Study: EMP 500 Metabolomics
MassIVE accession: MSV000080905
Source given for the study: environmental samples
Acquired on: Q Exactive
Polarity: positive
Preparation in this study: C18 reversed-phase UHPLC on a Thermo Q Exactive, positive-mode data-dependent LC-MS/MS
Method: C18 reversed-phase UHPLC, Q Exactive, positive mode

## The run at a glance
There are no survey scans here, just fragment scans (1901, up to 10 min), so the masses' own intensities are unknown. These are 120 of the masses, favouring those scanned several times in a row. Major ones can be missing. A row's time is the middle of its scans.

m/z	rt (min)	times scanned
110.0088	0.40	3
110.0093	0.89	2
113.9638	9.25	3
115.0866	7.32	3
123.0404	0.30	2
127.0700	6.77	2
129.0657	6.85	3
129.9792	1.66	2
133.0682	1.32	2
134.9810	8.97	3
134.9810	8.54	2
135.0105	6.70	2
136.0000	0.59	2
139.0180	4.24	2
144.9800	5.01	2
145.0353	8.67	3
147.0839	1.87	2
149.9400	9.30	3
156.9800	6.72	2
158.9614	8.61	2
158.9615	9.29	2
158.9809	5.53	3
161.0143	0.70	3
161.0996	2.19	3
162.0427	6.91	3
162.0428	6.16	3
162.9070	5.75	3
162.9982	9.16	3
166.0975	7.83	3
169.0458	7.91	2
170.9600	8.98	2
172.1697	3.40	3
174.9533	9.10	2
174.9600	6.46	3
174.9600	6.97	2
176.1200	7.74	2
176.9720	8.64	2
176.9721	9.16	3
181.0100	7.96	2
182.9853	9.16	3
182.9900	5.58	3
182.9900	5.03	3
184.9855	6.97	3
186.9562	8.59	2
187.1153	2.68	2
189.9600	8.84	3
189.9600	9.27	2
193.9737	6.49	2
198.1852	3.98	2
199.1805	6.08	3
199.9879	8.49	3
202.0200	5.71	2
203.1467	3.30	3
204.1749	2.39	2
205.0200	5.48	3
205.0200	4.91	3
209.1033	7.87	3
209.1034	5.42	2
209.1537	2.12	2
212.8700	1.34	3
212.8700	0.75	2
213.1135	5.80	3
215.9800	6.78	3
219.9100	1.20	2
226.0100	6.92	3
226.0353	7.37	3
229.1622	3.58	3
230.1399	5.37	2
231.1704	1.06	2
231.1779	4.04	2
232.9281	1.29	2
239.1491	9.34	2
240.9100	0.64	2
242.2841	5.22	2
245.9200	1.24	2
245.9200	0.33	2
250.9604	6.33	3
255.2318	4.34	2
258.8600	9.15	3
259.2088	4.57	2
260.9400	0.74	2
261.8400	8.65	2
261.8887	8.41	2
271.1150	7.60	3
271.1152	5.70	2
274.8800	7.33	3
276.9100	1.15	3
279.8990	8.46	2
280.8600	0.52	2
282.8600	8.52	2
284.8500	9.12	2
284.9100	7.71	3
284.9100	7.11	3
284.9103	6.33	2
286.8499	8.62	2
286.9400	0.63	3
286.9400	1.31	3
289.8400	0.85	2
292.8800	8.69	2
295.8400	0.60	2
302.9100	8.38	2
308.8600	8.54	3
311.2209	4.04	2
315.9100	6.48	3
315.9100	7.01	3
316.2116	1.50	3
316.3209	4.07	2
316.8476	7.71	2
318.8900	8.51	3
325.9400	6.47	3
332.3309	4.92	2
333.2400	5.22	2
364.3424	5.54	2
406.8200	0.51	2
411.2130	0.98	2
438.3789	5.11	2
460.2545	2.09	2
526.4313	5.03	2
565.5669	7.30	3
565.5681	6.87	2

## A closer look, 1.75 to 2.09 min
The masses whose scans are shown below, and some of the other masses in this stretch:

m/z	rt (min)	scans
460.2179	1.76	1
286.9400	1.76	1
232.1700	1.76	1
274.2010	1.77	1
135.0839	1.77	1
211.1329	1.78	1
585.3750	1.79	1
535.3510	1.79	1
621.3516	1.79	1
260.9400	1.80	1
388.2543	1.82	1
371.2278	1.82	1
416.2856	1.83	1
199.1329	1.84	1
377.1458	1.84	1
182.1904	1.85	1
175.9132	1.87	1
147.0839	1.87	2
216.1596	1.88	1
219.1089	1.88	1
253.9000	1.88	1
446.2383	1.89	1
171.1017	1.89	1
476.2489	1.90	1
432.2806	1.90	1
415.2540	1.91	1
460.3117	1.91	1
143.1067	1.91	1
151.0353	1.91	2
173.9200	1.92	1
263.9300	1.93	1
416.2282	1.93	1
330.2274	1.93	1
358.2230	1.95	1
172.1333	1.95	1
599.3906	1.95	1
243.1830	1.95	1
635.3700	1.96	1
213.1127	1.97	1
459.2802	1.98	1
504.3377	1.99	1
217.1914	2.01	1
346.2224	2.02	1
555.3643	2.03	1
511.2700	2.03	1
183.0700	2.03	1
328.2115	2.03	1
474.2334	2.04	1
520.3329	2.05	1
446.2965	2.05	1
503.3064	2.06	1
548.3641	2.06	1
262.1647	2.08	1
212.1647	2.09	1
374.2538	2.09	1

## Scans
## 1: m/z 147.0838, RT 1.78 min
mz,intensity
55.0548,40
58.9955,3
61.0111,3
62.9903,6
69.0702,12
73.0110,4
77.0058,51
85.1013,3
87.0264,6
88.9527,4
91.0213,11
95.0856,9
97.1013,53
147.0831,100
C7H15OS+; most likely C7H14OS as [M+H]+. No structure assigned. Confidence 0.85.
Fragment ions:
55.0548 C4H7+ loss of C3H8OS
58.9955 C2H3S+ loss of C5H12O
61.0111 C2H5S+ loss of C5H10O
62.9903 CH3OS+ loss of C6H12
69.0702 C5H9+ loss of C2H6OS
73.0110 C3H5S+ loss of C4H10O
77.0058 C2H5OS+ loss of C5H10
85.1013 C6H13+ loss of CH2OS
87.0264 C4H7S+ loss of C3H8O
91.0213 C3H7OS+ loss of C4H8
95.0856 C7H11+
97.1013 C7H13+ loss of H2OS
147.0831 C7H15OS+ precursor

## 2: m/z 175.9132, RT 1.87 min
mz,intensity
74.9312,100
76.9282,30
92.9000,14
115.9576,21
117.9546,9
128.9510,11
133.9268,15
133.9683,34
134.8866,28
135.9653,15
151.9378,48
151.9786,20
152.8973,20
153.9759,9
Reads as inorganic or metal-containing ion. Confidence 0.80.

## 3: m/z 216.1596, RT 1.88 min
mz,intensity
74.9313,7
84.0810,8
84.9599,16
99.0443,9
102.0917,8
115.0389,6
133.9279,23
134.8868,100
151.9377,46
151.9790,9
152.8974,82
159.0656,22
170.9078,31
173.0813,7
Composition C11H22NO3+; not identified further. This scan alone may not settle the call. Much of the strong signal is not assigned to this ion.

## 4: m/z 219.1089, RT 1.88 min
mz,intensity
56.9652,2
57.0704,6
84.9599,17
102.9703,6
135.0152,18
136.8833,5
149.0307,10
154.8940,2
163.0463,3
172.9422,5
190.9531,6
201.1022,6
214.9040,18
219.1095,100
Mass differences fit C4H8 to 163.0463. Low-mass fragments fit 57.0704 C4H9+.

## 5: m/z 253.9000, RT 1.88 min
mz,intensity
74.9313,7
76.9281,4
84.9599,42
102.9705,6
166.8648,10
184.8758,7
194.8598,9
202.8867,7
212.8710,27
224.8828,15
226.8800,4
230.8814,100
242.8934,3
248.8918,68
Reads as inorganic or metal-containing ion. Confidence 0.80.

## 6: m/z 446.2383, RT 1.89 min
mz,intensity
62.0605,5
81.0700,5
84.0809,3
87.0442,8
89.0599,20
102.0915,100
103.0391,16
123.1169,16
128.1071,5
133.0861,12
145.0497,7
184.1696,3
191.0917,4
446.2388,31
Formula candidates: C21H36NO9+, score 0.76. Assuming C21H36NO9+: fragment formulas: 191.0917 C8H15O5+, 145.0497 C6H9O4+, 133.0861 C6H13O3+, 123.1169 C9H15+, 103.0391 C4H7O3+, 89.0599 C4H9O2+, 87.0442 C4H7O2+, 81.0700 C6H9+.

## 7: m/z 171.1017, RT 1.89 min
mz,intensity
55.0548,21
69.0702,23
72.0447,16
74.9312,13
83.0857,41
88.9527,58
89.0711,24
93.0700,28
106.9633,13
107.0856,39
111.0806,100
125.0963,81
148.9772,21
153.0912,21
C9H15O3+; most likely C9H14O3 as [M+H]+. No structure assigned. Confidence 0.75.
Fragment ions:
55.0548 C4H7+
69.0702 C5H9+
83.0857 C6H11+ loss of C3H4O3
93.0700 C7H9+ loss of C2H6O3
107.0856 C8H11+ loss of CH2O2 + H2O
111.0806 C7H11O+ loss of C2H4O2
125.0963 C8H13O+ loss of CH2O2
153.0912 C9H13O2+ loss of H2O

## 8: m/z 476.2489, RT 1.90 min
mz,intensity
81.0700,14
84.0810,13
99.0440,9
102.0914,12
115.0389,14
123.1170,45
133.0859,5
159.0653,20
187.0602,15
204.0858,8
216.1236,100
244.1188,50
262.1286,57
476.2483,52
Formula candidates: C22H38NO10+, score 0.81. Assuming C22H38NO10+: peaks explained: 262.1286 C11H20NO6+, 244.1188 C11H18NO5+, 216.1236 C10H18NO4+, 204.0858 C8H14NO5+, 187.0602 C8H11O5+, 159.0653 C7H11O4+, 133.0859 C6H13O3+, 123.1170 C9H15+, 115.0389 C5H7O3+, 99.0440 C5H7O2+, 81.0700 C6H9+.

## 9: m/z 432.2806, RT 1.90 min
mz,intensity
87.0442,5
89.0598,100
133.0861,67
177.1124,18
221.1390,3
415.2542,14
Likely Nonaethylene glycol, OCCOCCOCCOCCOCCOCCOCCOCCOCCO (C18H38O10, [M+NH4]+). Confidence 0.88. Likely class: Organooxygen compounds.
Candidates for C18H38O10 [M+NH4]+, with the chance of each:
0.88 Nonaethylene glycol, OCCOCCOCCOCCOCCOCCOCCOCCOCCO
0.12 none of these
Fragment ions:
87.0442 C4H7O2+
89.0598 C4H9O2+ from *CCOCCO
133.0861 C6H13O3+ from *CCOCCOCCO
177.1124 C8H17O4+ from *CCOCCOCCOCCO
415.2542 C18H39O10+ loss of NH3

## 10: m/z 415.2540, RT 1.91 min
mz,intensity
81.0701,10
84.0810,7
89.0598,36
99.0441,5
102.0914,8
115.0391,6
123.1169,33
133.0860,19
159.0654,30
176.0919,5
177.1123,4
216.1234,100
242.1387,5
Appears at about the same time as scan 9, and together they fit one molecule, C18H38O10, as [M+NH4]+ there and [M+H]+ here. So this ion is probably C18H39O10+.
Fragment ions:
81.0701 C6H9+
89.0598 C4H9O2+
99.0441 C5H7O2+
115.0391 C5H7O3+
123.1169 C9H15+
133.0860 C6H13O3+
159.0654 C7H11O4+

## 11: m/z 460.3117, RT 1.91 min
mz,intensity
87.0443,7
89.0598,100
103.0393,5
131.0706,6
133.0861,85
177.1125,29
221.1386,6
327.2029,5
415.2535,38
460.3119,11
Tentatively PEG-10EO, CCOCCOCCOCCOCCOCCOCCOCCOCCOCCO (C20H42O10, [M+NH4]+). Confidence 0.55. Likely class: Organooxygen compounds.
Candidates for C20H42O10 [M+NH4]+, with the chance of each:
0.55 PEG-10EO, CCOCCOCCOCCOCCOCCOCCOCCOCCOCCO
0.45 none of these
Fragment ions:
87.0443 C4H7O2+
89.0598 C4H9O2+
103.0393 C4H7O3+
131.0706 C6H11O3+
133.0861 C6H13O3+
177.1125 C8H17O4+
221.1386 C10H21O5+
327.2029 C14H31O8+
415.2535 C18H39O10+ loss of C2H7N
460.3119 C20H46NO10+ precursor

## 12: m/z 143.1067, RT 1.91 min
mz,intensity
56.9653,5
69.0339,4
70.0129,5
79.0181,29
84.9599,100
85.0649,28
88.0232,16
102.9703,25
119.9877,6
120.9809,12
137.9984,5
Composition C8H15O2+; not identified further. This scan alone may not settle the call. Much of the strong signal is not assigned to this ion.

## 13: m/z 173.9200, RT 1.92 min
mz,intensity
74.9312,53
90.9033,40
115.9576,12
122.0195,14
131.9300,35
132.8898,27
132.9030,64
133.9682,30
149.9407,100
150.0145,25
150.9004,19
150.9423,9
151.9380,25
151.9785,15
Reads as inorganic or metal-containing ion. Confidence 0.80.

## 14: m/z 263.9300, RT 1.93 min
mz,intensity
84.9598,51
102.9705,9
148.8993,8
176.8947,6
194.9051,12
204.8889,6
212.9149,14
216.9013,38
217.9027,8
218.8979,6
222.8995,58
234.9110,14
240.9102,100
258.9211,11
Reads as inorganic or metal-containing ion. Confidence 0.80.

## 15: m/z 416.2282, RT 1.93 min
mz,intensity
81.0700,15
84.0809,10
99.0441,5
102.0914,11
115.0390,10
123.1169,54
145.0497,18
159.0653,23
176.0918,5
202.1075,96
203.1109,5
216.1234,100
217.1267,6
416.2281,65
C20H34NO8+; most likely C20H33NO8 as [M+H]+. No structure assigned. Confidence 0.96.
Fragment ions:
81.0700 C6H9+
84.0809 C5H10N+
99.0441 C5H7O2+
102.0914 C5H12NO+
115.0390 C5H7O3+
123.1169 C9H15+
145.0497 C6H9O4+
159.0653 C7H11O4+
176.0918 C7H14NO4+
202.1075 C9H16NO4+
216.1234 C10H18NO4+
416.2281 C20H34NO8+ precursor

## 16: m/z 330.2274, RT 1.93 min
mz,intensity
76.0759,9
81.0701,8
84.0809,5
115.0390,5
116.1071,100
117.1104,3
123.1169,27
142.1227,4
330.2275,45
C17H32NO5+; most likely C17H31NO5 as [M+H]+. No structure assigned. Confidence 0.97. Likely class: Fatty Acyls.
Candidates for C17H31NO5 [M+H]+, with the chance of each:
0.09 COCCN1C(C)(C)CC(OC(=O)CCCC(=O)O)CC1(C)C (in silico)
0.06 COCCN1C(C)(C)CC(OC(=O)CCC(=O)OC)CC1(C)C (in silico)
0.85 none of these
Fragment ions:
76.0759 C3H10NO+
81.0701 C6H9+
84.0809 C5H10N+
115.0390 C5H7O3+
116.1071 C6H14NO+
123.1169 C9H15+
142.1227 C8H16NO+
330.2275 C17H32NO5+ precursor

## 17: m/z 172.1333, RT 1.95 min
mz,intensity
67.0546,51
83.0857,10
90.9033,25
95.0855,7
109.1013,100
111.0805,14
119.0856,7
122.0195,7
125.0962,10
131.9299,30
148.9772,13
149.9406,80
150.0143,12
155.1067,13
C9H18NO2+; most likely C9H14O2 as [M+NH4]+. No structure assigned. This scan alone may not settle the call. Confidence 0.88.
Fragment ions:
67.0546 C5H7+
83.0857 C6H11+ loss of C3H7NO2
95.0855 C7H11+ loss of C2H7NO2
109.1013 C8H13+ loss of CH5NO2
111.0805 C7H11O+ loss of C2H7NO
119.0856 C9H11+ loss of 2 H2O + NH3
125.0962 C8H13O+ loss of CH5NO
155.1067 C9H15O2+ loss of NH3

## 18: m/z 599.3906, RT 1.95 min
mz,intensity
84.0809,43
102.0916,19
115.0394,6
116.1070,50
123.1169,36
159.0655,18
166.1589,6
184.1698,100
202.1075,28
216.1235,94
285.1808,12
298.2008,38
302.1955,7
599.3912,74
Ion formula probably C31H55N2O9+. Confidence 0.67.
Fragment ions:
84.0809 C5H10N+
102.0916 C5H12NO+
115.0394 C5H7O3+
116.1070 C6H14NO+
123.1169 C9H15+
159.0655 C7H11O4+
166.1589 C11H20N+
184.1698 C11H22NO+
202.1075 C9H16NO4+
216.1235 C10H18NO4+
285.1808 C14H25N2O4+
298.2008 C16H28NO4+
302.1955 C15H28NO5+
599.3912 C31H55N2O9+ precursor

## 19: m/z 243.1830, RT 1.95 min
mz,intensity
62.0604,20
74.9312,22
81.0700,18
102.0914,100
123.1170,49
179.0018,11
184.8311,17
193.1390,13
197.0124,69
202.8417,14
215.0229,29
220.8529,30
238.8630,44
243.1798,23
Low-mass fragments fit 123.1170 C9H15+, 81.0700 C6H9+, 62.0604 C2H8NO+.

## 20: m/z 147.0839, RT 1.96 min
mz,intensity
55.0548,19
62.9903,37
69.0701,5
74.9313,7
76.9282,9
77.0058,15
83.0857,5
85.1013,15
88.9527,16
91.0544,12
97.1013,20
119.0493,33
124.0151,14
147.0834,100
C7H15OS+; most likely C7H14OS as [M+H]+. No structure assigned. Confidence 0.76.
Fragment ions:
55.0548 C4H7+ loss of C3H8OS
62.9903 CH3OS+ loss of C6H12
69.0701 C5H9+ loss of C2H6OS
77.0058 C2H5OS+ loss of C5H10
83.0857 C6H11+ loss of CH4OS
85.1013 C6H13+ loss of CH2OS
97.1013 C7H13+ loss of H2OS
147.0834 C7H15OS+ precursor

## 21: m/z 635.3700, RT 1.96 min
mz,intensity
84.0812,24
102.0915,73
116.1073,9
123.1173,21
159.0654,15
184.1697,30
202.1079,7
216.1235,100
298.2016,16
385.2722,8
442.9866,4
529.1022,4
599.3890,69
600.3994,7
Low-mass fragments fit 123.1173 C9H15+, 116.1073 C6H14NO+, 102.0915 C5H12NO+, 84.0812 C5H10N+.

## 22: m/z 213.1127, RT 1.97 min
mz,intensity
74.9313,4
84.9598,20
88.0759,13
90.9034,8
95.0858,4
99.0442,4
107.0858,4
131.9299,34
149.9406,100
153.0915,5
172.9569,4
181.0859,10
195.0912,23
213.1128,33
Reads as inorganic or metal-containing ion. Confidence 0.80.

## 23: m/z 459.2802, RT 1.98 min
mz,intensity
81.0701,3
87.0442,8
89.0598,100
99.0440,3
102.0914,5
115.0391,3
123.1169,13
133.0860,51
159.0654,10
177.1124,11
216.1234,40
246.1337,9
Likely decaethylene glycol, OCCOCCOCCOCCOCCOCCOCCOCCOCCOCCO (C20H42O11, [M+H]+). Confidence 0.76. Likely class: Organooxygen compounds.
Candidates for C20H42O11 [M+H]+, with the chance of each:
0.76 decaethylene glycol, OCCOCCOCCOCCOCCOCCOCCOCCOCCOCCO
0.24 none of these
Fragment ions:
87.0442 C4H7O2+
89.0598 C4H9O2+ from *CCOCCO
123.1169 C9H15+
133.0860 C6H13O3+ from *CCOCCOCCO
159.0654 C7H11O4+
177.1124 C8H17O4+ from *CCOCCOCCOCCO

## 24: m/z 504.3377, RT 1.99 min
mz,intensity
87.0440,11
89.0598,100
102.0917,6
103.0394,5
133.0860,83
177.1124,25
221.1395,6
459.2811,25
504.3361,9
Tentatively CCOCCOCCOCCOCCOCCOCCOCCOCCOCCOCCO (C22H46O11, [M+NH4]+). Confidence 0.64. Likely class: Organooxygen compounds.
Candidates for C22H46O11 [M+NH4]+, with the chance of each:
0.64 CCOCCOCCOCCOCCOCCOCCOCCOCCOCCOCCO
0.03 OCCOCCOCCOCCOCCCCOCCOCCOCCOCCOCCO
0.33 none of these
Fragment ions:
87.0440 C4H7O2+
89.0598 C4H9O2+
103.0394 C4H7O3+
133.0860 C6H13O3+
177.1124 C8H17O4+
221.1395 C10H21O5+
459.2811 C20H43O11+ loss of C2H7N
504.3361 C22H50NO11+ precursor

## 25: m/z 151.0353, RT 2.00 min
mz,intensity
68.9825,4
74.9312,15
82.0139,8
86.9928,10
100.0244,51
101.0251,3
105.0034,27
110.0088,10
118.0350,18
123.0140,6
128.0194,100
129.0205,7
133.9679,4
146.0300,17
Reads as magnesium adduct ion (MgC5H7N2O2+). Confidence 0.79.

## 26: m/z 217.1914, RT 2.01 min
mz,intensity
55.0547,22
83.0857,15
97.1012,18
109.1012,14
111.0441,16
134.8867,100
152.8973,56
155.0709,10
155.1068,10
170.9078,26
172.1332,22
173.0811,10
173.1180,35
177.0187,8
Ion formula probably C11H25N2O2+. This scan alone may not settle the call.

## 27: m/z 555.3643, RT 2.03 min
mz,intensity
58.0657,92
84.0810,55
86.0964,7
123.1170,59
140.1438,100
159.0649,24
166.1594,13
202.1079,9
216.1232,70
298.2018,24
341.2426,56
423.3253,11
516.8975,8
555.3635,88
C29H51N2O8+; most likely C29H50N2O8 as [M+H]+. No structure assigned. Confidence 0.87.
Fragment ions:
58.0657 C3H8N+
84.0810 C5H10N+
86.0964 C5H12N+
123.1170 C9H15+
140.1438 C9H18N+
159.0649 C7H11O4+
166.1594 C11H20N+
202.1079 C9H16NO4+
216.1232 C10H18NO4+
298.2018 C16H28NO4+
341.2426 C18H33N2O4+
555.3635 C29H51N2O8+ precursor

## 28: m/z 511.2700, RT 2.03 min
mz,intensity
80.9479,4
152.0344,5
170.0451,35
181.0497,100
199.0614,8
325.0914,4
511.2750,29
Ion formula probably C21H44NaO12+. This ion alone may not settle the call. Confidence 0.62.
Fragment ions:
181.0497 C9H9O4+
199.0614 C9H11O5+
511.2750 C21H44NaO12+ precursor

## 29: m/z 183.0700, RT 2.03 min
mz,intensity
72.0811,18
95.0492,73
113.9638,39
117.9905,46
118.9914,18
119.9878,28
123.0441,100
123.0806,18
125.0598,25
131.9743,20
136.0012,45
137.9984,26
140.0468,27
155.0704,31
Unknown.

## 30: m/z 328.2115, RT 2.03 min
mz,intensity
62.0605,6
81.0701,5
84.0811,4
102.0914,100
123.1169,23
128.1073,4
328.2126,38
Composition C17H30NO5+; not identified further. Confidence 0.96. Likely class: Fatty Acyls. This scan alone may not settle the call.
Fragment ions:
62.0605 C2H8NO+
81.0701 C6H9+
102.0914 C5H12NO+
123.1169 C9H15+
328.2126 C17H30NO5+ precursor

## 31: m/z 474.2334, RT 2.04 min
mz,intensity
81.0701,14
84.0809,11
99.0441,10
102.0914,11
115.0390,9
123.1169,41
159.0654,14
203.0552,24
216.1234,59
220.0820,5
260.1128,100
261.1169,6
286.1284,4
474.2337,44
Ion formula probably C22H36NO10+. Confidence 0.70.
Fragment ions:
81.0701 C6H9+
84.0809 C5H10N+
99.0441 C5H7O2+
102.0914 C5H12NO+
115.0390 C5H7O3+
123.1169 C9H15+
159.0654 C7H11O4+
203.0552 C8H11O6+
216.1234 C10H18NO4+
220.0820 C8H14NO6+
260.1128 C11H18NO6+
474.2337 C22H36NO10+ precursor

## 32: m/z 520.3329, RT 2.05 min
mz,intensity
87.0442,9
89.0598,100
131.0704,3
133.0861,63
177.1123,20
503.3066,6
Neutral formula C22H46O12 ([M+NH4]+); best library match undecaethylene glycol, SMILES OCCOCCOCCOCCOCCOCCOCCOCCOCCOCCOCCO. Stereochemistry is not determined. Belongs to Organic oxygen compounds / Organooxygen compounds.
Fragment ions:
87.0442 C4H7O2+
89.0598 C4H9O2+ from *CCOCCO
131.0704 C6H11O3+
133.0861 C6H13O3+ from *CCOCCOCCO
177.1123 C8H17O4+ from *CCOCCOCCOCCO
503.3066 C22H47O12+ loss of NH3

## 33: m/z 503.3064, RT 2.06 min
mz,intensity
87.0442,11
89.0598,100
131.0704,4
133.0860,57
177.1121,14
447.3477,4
Appears at about the same time as scan 32, and the two masses fit one molecule, C22H46O12, as [M+NH4]+ there and [M+H]+ here. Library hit: undecaethylene glycol; C22H46O12; [M+H]+; OCCOCCOCCOCCOCCOCCOCCOCCOCCOCCOCCO. Compound class: Organic oxygen compounds / Organooxygen compounds.
Fragment ions:
87.0442 C4H7O2+
89.0598 C4H9O2+ from *CCOCCO
131.0704 C6H11O3+
133.0860 C6H13O3+ from *CCOCCOCCO
177.1121 C8H17O4+ from *CCOCCOCCOCCO

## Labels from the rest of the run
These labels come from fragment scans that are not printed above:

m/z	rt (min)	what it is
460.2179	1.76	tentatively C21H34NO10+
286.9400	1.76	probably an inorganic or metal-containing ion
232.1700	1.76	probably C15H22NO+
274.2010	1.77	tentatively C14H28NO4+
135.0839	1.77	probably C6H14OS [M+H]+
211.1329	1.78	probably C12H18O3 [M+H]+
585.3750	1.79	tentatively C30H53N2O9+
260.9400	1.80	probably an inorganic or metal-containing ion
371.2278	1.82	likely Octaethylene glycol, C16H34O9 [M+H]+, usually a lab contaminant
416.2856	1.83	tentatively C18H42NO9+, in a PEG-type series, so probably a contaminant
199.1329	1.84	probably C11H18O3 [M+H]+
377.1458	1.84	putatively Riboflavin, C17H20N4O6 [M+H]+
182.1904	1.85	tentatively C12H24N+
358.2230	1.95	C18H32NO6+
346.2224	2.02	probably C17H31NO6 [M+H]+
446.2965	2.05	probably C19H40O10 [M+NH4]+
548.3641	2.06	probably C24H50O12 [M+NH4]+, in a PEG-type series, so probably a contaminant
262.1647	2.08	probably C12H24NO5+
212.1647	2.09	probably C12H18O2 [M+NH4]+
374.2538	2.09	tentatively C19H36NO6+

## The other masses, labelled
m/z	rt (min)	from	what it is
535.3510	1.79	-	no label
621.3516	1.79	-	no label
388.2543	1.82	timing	probably [M+NH4]+ of the molecule that gives 371.2278 (likely Octaethylene glycol), usually a lab contaminant
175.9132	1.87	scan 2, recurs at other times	probably an inorganic or metal-containing ion (perhaps background, or a peak's tail)
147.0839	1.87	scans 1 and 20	probably C7H14OS [M+H]+
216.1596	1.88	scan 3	probably C11H22NO3+ (the spectrum may be mixed)
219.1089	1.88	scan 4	no label
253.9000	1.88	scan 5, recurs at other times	probably an inorganic or metal-containing ion (perhaps background, or a peak's tail)
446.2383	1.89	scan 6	no label
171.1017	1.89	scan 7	probably C9H14O3 [M+H]+
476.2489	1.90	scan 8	no label
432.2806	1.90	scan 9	likely Nonaethylene glycol, C18H38O10 [M+NH4]+, usually a lab contaminant
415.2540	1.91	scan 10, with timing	probably [M+H]+ of the molecule that gives 432.2806 (likely Nonaethylene glycol), usually a lab contaminant
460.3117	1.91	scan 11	tentatively PEG-10EO, C20H42O10 [M+NH4]+, usually a lab contaminant
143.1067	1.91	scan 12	probably C8H15O2+ (the spectrum may be mixed)
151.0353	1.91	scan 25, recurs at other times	probably a magnesium adduct ion (perhaps background, or a peak's tail)
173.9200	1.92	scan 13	probably an inorganic or metal-containing ion
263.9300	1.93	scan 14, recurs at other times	probably an inorganic or metal-containing ion (perhaps background, or a peak's tail)
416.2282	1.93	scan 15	probably C20H33NO8 [M+H]+
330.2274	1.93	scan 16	probably C17H31NO5 [M+H]+
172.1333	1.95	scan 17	probably C9H14O2 [M+NH4]+
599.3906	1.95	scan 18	tentatively C31H55N2O9+
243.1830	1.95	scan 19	no label
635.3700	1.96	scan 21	no label
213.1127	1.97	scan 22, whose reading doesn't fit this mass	no label
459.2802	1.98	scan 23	likely decaethylene glycol, C20H42O11 [M+H]+, usually a lab contaminant
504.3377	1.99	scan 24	tentatively CCOCCOCCOCCOCCOCCOCCOCCOCCOCCOCCO, C22H46O11 [M+NH4]+, usually a lab contaminant
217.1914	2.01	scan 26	tentatively C11H25N2O2+
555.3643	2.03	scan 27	probably C29H50N2O8 [M+H]+
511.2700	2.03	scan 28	tentatively C21H44NaO12+
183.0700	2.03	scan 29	no label
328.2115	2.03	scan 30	probably C17H30NO5+
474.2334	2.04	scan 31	tentatively C22H36NO10+
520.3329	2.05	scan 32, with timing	probably [M+NH4]+ of the molecule that gives 503.3064 (putatively undecaethylene glycol), usually a lab contaminant
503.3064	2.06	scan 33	putatively undecaethylene glycol, C22H46O12 [M+H]+, usually a lab contaminant

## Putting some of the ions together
- At 1.82 min, 2 masses probably come from one molecule, likely Octaethylene glycol (C16H34O9), usually a lab contaminant: 371.2278 [M+H]+ and 388.2543 [M+NH4]+.
- At 1.90 min, 2 masses probably come from one molecule, likely Nonaethylene glycol (C18H38O10), usually a lab contaminant: 432.2806 [M+NH4]+ and 415.2540 [M+H]+.
- At 2.06 min, 2 masses probably come from one molecule, putatively undecaethylene glycol (C22H46O12), usually a lab contaminant: 503.3064 [M+H]+ and 520.3329 [M+NH4]+.